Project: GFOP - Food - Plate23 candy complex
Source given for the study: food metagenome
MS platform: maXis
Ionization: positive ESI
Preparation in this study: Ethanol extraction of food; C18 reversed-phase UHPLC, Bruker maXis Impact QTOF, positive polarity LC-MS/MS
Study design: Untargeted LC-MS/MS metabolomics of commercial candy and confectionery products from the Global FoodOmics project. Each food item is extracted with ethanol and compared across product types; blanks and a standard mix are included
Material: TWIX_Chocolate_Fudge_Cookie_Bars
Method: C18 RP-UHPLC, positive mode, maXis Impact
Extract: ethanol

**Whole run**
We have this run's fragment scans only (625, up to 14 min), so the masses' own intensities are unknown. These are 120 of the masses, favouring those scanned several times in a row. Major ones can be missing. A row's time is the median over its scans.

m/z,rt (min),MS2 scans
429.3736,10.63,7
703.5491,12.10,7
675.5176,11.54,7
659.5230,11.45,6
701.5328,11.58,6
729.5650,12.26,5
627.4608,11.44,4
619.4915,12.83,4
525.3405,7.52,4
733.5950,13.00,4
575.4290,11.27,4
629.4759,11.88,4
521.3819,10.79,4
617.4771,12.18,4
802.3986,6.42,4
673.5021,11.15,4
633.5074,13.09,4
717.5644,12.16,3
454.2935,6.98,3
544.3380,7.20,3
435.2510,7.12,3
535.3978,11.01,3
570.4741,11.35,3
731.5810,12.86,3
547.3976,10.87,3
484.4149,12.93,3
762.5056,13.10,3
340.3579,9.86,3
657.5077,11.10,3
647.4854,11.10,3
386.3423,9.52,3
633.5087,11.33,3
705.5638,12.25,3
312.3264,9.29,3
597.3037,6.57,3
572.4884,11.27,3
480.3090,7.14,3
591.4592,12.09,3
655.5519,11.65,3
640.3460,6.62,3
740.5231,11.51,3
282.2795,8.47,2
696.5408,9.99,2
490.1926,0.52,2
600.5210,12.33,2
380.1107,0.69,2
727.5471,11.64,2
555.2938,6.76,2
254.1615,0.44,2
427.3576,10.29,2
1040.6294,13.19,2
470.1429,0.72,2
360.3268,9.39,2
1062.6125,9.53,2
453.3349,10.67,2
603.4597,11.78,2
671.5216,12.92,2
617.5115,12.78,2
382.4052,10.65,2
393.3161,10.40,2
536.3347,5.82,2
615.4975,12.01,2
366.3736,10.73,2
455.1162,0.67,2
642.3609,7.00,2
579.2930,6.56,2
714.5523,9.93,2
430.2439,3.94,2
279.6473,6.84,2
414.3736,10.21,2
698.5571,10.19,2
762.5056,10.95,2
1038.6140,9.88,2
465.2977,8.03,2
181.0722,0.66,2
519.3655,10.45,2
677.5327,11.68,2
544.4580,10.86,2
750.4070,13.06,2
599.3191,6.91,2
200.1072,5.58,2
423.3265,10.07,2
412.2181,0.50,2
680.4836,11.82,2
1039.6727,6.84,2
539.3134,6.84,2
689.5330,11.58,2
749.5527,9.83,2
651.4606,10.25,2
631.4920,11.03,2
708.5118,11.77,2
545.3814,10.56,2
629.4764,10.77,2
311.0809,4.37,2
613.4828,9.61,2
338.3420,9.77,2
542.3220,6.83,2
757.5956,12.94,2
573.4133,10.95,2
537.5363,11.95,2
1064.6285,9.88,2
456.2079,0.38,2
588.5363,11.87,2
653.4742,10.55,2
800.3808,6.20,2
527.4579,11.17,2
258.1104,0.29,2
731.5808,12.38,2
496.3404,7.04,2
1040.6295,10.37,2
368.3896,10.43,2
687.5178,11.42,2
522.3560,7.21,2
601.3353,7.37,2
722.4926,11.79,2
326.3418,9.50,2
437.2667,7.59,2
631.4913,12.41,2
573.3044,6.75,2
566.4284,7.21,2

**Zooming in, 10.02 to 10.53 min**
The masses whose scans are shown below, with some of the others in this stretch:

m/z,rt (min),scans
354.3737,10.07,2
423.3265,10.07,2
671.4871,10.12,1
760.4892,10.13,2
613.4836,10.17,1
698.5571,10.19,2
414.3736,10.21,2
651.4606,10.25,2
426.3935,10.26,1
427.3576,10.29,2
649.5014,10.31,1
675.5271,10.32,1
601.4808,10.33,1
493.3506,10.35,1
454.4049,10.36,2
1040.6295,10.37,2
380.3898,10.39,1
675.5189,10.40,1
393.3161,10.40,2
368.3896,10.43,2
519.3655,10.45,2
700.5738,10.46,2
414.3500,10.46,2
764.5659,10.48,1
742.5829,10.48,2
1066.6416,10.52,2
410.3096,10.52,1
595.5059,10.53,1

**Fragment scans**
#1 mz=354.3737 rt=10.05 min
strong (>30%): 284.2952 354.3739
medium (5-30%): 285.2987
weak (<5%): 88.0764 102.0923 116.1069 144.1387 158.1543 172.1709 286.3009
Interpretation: C23H48NO+; most likely C23H47NO as [M+H]+. No structure assigned. Class: Fatty Acyls.
Annotated peaks: 354.3739: C23H48NO+ (precursor); 284.2952: C18H38NO+ (C5H10 lost)

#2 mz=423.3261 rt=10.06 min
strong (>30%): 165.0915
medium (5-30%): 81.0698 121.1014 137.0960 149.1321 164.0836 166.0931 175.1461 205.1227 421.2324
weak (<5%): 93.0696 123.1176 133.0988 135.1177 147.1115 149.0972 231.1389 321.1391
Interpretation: Ion formula probably C29H43O2+. Class: Prenol lipids.
Annotated peaks: 205.1227: C13H17O2+; 165.0915: C10H13O2+; 149.1321: C11H17+; 137.0960: C9H13O+; 135.1177: C10H15+; 123.1176: C9H15+; 121.1014: C9H13+; 93.0696: C7H9+; 81.0698: C6H9+
Structure candidates, most likely first: Vatiquinone, CC(C)=CCCC(C)=CCCC(C)=CCCC(C)(O)CCC1=C(C)C(=O)C(C)=C(C)C1=O as [M+H-H2O]+: 7%; CC(C=CC1C(C)CCCC1(C)C)=CC=CC1(C)CCc2c(C)c(O)c(C)c(C)c2O1 as [M+H]+: 6%; CC(C)=CCCC(C)=CCCC(C)=CC=CC1(C)CCc2c(C)c(O)c(C)c(C)c2O1 as [M+H]+ (in silico): 4%; other: 83%

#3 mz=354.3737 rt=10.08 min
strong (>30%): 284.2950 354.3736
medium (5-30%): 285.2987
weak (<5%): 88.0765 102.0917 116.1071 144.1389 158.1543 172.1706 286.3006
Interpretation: C23H48NO+; most likely C23H47NO as [M+H]+. No structure assigned. Class: Fatty Acyls.
Annotated peaks: 354.3736: C23H48NO+ (precursor); 284.2950: C18H38NO+ (C5H10 lost)

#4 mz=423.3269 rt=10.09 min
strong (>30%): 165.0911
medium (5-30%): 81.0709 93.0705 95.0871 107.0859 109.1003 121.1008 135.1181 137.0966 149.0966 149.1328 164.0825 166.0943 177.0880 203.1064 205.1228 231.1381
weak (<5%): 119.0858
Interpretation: Ion formula probably C29H43O2+. Class: Prenol lipids.
Annotated peaks: 231.1381: C15H19O2+; 205.1228: C13H17O2+; 203.1064: C13H15O2+; 165.0911: C10H13O2+; 149.1328: C11H17+; 149.0966: C10H13O+; 137.0966: C9H13O+; 135.1181: C10H15+; 121.1008: C9H13+; 119.0858: C9H11+; 107.0859: C8H11+; 93.0705: C7H9+; 81.0709: C6H9+
Structure candidates, most likely first: Vatiquinone, CC(C)=CCCC(C)=CCCC(C)=CCCC(C)(O)CCC1=C(C)C(=O)C(C)=C(C)C1=O as [M+H-H2O]+: 7%; CC(C=CC1C(C)CCCC1(C)C)=CC=CC1(C)CCc2c(C)c(O)c(C)c(C)c2O1 as [M+H]+: 6%; CC(C)=CCCC(C)=CCCC(C)=CC=CC1(C)CCc2c(C)c(O)c(C)c(C)c2O1 as [M+H]+ (in silico): 4%; other: 83%

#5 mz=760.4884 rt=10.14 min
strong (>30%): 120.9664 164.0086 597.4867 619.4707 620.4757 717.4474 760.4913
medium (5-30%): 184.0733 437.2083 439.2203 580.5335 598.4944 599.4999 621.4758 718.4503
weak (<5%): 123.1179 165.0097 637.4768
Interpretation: The ion is C41H72NNaO8P+. Class: Glycerophospholipids.
Annotated peaks: 760.4913: C41H72NNaO8P+ (precursor); 717.4474: C39H67NaO8P+ (C2H5N lost); 619.4707: C39H64NaO4+; 580.5335: C36H70NO4+; 437.2083: C21H35NaO6P+; 164.0086: C2H8NNaO4P+

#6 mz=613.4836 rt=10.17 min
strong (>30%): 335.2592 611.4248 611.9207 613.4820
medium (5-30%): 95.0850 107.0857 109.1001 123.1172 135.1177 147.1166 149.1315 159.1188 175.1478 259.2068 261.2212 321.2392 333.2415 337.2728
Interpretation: The ion is C39H65O5+. A better scan would help confirm this.

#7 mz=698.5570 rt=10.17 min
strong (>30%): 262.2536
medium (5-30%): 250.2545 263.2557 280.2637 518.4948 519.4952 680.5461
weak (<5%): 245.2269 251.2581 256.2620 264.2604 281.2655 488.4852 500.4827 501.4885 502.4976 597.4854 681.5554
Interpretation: C40H76NO8+; most likely C40H75NO8 as [M+H]+. No structure assigned. Class: Sphingolipids.
Annotated peaks: 680.5461: C40H74NO7+ (H2O lost); 518.4948: C34H64NO2+; 500.4827: C34H62NO+; 280.2637: C18H34NO+; 262.2536: C18H32N+; 250.2545: C17H32N+

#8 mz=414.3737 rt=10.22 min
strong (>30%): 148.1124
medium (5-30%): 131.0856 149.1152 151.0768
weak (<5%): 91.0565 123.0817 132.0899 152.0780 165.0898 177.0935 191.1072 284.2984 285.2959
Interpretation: Formula candidates: C28H48NO+, score 0.66. The first would be C28H47NO as [M+H]+. If C28H48NO+: fragment formulas: 148.1124 C10H14N+, 131.0856 C10H11+.

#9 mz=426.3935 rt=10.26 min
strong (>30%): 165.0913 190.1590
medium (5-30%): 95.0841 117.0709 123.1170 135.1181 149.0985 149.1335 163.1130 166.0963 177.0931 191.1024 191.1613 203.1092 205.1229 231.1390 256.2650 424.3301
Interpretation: Formula candidates: C26H52NO3+, score 0.49. Fragments with one fitting formula: 123.1170 C9H15+.

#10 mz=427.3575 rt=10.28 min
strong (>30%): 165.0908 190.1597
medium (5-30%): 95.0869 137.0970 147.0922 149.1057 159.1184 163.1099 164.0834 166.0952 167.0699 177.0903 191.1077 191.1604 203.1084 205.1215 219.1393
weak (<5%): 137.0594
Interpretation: C29H47O2+; most likely C29H46O2 as [M+H]+. No structure assigned. Class: Prenol lipids.
Annotated peaks: 219.1393: C14H19O2+; 191.1077: C12H15O2+; 165.0908: C10H13O2+; 137.0970: C9H13O+; 137.0594: C8H9O2+
Structure candidates for C29H46O2 [M+H]+, most likely first: CC(C)=CCCC(C)=CCCC(C)CCCC1(C)CCc2c(C)c(O)c(C)c(C)c2O1: 15%; C=CC(C(C)CCC=C(C)CCCC(C)C)C1(C)CCc2c(C)c(O)c(C)c(C)c2O1: 5%; Cc1c(C)c2c(c(C)c1O)CCC(C)(CCCC(C)CC=CC(C)C=CCC(C)C)O2: 4%; CC(C)=CCCC(C)CCCC(C)=CCCC1(C)CCc2c(C)c(O)c(C)c(C)c2O1 (in silico): 3%; other: 73%

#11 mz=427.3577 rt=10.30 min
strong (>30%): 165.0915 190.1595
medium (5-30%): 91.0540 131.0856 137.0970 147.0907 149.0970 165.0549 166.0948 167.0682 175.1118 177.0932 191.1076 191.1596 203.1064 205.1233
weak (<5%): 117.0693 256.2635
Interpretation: C29H47O2+; most likely C29H46O2 as [M+H]+. No structure assigned. Class: Prenol lipids.
Annotated peaks: 205.1233: C13H17O2+; 203.1064: C13H15O2+; 191.1076: C12H15O2+; 175.1118: C12H15O+; 165.0915: C10H13O2+; 149.0970: C10H13O+; 137.0970: C9H13O+; 131.0856: C10H11+; 117.0693: C9H9+; 91.0540: C7H7+
Structure candidates for C29H46O2 [M+H]+, most likely first: CC(C)=CCCC(C)=CCCC(C)CCCC1(C)CCc2c(C)c(O)c(C)c(C)c2O1: 15%; Cc1c(C)c2c(c(C)c1O)CCC(C)(CCCC(C)CC=CC(C)C=CCC(C)C)O2: 12%; C=CC(C(C)CCC=C(C)CCCC(C)C)C1(C)CCc2c(C)c(O)c(C)c(C)c2O1: 4%; CC(C)=CCCC(C)CCCC(C)=CCCC1(C)CCc2c(C)c(O)c(C)c(C)c2O1 (in silico): 4%; other: 65%

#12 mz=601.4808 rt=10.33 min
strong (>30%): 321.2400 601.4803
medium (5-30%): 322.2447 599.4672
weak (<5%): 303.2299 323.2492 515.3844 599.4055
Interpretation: C36H66NaO5+; most likely C36H66O5 as [M+Na]+. No structure assigned.
Annotated peaks: 601.4803: C36H66NaO5+ (precursor); 321.2400: C18H34NaO3+; 303.2299: C18H32NaO2+
Structure candidates for C36H66O5 [M+Na]+, most likely first: CCCCCCC(O)CC=CCCCCCCCC(=O)OC(=O)CCCCCCCC=CCC(O)CCCCCC: 7%; 12-[(12R)-12-hydroxyoctadec-9-enoyl]oxyoctadec-2-enoic acid, CCCCCCC(O)CC=CCCCCCCCC(=O)OC(CCCCCC)CCCCCCCCC=CC(=O)O: 6%; other: 87%

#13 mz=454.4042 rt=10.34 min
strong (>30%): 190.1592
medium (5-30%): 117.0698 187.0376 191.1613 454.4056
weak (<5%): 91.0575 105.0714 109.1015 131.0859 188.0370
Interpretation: Ion formula probably C31H52NO+.
Annotated peaks: 454.4056: C31H52NO+ (precursor); 190.1592: C13H20N+; 117.0698: C9H9+
Structure candidates for C31H51NO [M+H]+, most likely first: CCCCCCCCC=CCCCCCCCC(=O)NC(=Cc1ccccc1)CCCCC (in silico): 10%; other: 90%

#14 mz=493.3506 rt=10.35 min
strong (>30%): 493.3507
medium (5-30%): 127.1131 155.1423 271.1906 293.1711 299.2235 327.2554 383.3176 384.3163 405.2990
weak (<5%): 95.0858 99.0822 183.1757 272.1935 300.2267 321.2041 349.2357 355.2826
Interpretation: C27H50NaO6+; most likely C27H50O6 as [M+Na]+. No structure assigned. Class: Glycerolipids.
Annotated peaks: 493.3507: C27H50NaO6+ (precursor); 405.2990: C23H42NaO4+ (C4H8O2 lost); 383.3176: C23H43O4+; 355.2826: C19H40NaO4+; 349.2357: C19H34NaO4+; 321.2041: C17H30NaO4+; 299.2235: C17H31O4+; 271.1906: C15H27O4+; 183.1757: C12H23O+; 127.1131: C8H15O+; 95.0858: C7H11+

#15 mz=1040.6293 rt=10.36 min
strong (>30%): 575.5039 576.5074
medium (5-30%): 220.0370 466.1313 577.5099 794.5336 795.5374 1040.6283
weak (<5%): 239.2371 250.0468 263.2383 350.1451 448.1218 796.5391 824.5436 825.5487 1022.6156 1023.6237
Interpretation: C51H95NO18P+; most likely C51H94NO18P as [M+H]+. No structure assigned.
Annotated peaks: 1040.6283: C51H95NO18P+ (precursor); 575.5039: C37H67O4+; 466.1313: C28H20NO6+; 220.0370: C7H11NO5P+

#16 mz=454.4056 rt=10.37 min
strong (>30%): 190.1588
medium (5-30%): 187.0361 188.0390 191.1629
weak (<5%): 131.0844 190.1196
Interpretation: Ion formula probably C31H52NO+.
Annotated peaks: 190.1588: C13H20N+
Structure candidates for C31H51NO [M+H]+, most likely first: CCCCCCCCC=CCCCCCCCC(=O)NC(=Cc1ccccc1)CCCCC (in silico): 10%; other: 90%

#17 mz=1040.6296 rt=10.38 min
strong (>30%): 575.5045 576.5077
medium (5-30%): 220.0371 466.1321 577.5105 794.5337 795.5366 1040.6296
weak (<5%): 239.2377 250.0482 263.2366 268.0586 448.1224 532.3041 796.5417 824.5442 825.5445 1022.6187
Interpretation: C51H95NO18P+; most likely C51H94NO18P as [M+H]+. No structure assigned.
Annotated peaks: 1040.6296: C51H95NO18P+ (precursor); 575.5045: C37H67O4+; 466.1321: C14H29NO14P+; 250.0482: C8H13NO6P+; 220.0371: C7H11NO5P+

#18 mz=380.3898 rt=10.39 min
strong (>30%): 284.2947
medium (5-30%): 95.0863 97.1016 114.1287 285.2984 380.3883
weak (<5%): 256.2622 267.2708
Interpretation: The ion is C25H50NO+.
Annotated peaks: 380.3883: C25H50NO+ (precursor); 284.2947: C18H38NO+ (C7H12 lost); 114.1287: C7H16N+; 97.1016: C7H13+; 95.0863: C7H11+

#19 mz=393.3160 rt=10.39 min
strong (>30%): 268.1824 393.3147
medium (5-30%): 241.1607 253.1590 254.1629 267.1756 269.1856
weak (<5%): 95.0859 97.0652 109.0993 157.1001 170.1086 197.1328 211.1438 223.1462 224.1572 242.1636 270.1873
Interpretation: Formula candidates: C28H41O+, score 0.94. If C28H41O+: assigned product ions: 267.1756 C19H23O+, 253.1590 C18H21O+, 197.1328 C15H17+.

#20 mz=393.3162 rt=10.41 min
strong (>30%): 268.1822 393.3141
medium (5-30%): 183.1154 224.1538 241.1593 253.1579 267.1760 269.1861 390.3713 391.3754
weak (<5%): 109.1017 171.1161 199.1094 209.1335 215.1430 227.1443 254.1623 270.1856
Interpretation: Formula candidates: C28H41O+, score 0.90. If C28H41O+: fragment formulas: 267.1760 C19H23O+, 241.1593 C17H21O+, 209.1335 C16H17+.

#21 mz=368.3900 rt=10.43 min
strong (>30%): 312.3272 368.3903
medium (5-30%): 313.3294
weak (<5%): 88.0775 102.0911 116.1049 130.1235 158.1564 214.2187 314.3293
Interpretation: The ion is C24H50NO+.
Annotated peaks: 368.3903: C24H50NO+ (precursor); 312.3272: C20H42NO+ (C4H8 lost)

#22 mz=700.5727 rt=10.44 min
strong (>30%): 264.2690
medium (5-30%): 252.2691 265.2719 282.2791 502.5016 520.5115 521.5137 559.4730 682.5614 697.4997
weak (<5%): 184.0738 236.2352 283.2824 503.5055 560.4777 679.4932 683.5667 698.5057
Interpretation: hexosylceramide; HexCer 18:1;O2/16:0; C40H77NO8; [M+H]+. Double-bond positions are not determined.
Annotated peaks: 682.5614: C40H76NO7+ (H2O lost); 520.5115: C34H66NO2+; 282.2791: C18H36NO+; 264.2690: C18H34N+; 252.2691: C17H34N+

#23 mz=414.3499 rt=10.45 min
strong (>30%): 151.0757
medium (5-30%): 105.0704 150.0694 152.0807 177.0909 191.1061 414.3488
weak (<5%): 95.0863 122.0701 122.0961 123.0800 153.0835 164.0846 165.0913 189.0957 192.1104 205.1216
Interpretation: Formula candidates: C24H49NO2P+, score 0.21. Fragments with one fitting formula: 105.0704 C8H9+.

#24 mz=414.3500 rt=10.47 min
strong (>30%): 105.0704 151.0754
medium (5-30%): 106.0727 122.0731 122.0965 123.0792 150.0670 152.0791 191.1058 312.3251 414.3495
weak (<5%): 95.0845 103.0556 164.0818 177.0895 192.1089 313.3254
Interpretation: Formula candidates: C24H49NO2P+, score 0.31. Fragments with one fitting formula: 122.0965 C8H12N+, 105.0704 C8H9+.

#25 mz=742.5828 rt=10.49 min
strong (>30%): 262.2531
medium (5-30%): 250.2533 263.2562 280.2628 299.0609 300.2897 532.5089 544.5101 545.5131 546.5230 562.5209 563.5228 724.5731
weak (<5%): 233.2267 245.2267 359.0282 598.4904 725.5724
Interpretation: C42H80NO9+; most likely C42H79NO9 as [M+H]+. No structure assigned. Class: Sphingolipids.
Annotated peaks: 724.5731: C42H78NO8+ (H2O lost); 562.5209: C36H68NO3+; 544.5101: C36H66NO2+; 532.5089: C35H66NO2+; 300.2897: C18H38NO2+; 262.2531: C18H32N+; 250.2533: C17H32N+; 245.2267: C18H29+; 233.2267: C17H29+

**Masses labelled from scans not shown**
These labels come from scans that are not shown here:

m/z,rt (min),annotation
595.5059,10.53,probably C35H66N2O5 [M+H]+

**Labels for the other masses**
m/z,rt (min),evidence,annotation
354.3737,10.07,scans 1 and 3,probably C23H47NO [M+H]+
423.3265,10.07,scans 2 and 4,tentatively C29H43O2+
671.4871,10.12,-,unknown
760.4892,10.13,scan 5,C41H72NNaO8P+
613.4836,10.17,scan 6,probably C39H65O5+
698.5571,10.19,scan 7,probably C40H75NO8 [M+H]+
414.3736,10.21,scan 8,unknown
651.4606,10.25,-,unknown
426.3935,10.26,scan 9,unknown
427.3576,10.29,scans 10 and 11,probably C29H46O2 [M+H]+
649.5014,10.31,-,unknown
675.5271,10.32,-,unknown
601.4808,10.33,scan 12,probably C36H66O5 [M+Na]+
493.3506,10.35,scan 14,probably C27H50O6 [M+Na]+
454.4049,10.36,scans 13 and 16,tentatively C31H52NO+
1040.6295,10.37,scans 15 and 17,probably C51H94NO18P [M+H]+
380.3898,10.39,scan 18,C25H50NO+
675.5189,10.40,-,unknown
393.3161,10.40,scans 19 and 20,unknown
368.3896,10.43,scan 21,C24H50NO+
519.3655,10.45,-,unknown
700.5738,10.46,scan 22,"HexCer 18:1;O2/16:0, C40H77NO8 [M+H]+"
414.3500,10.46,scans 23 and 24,unknown
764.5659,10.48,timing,probably [M+Na]+ of the molecule that gives 742.5829 (C42H79NO9)
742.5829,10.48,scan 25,probably C42H79NO9 [M+H]+
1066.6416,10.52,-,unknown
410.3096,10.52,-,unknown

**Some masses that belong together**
- At 10.48 min, 2 masses probably come from one molecule, C42H79NO9: 742.5829 [M+H]+ and 764.5659 [M+Na]+.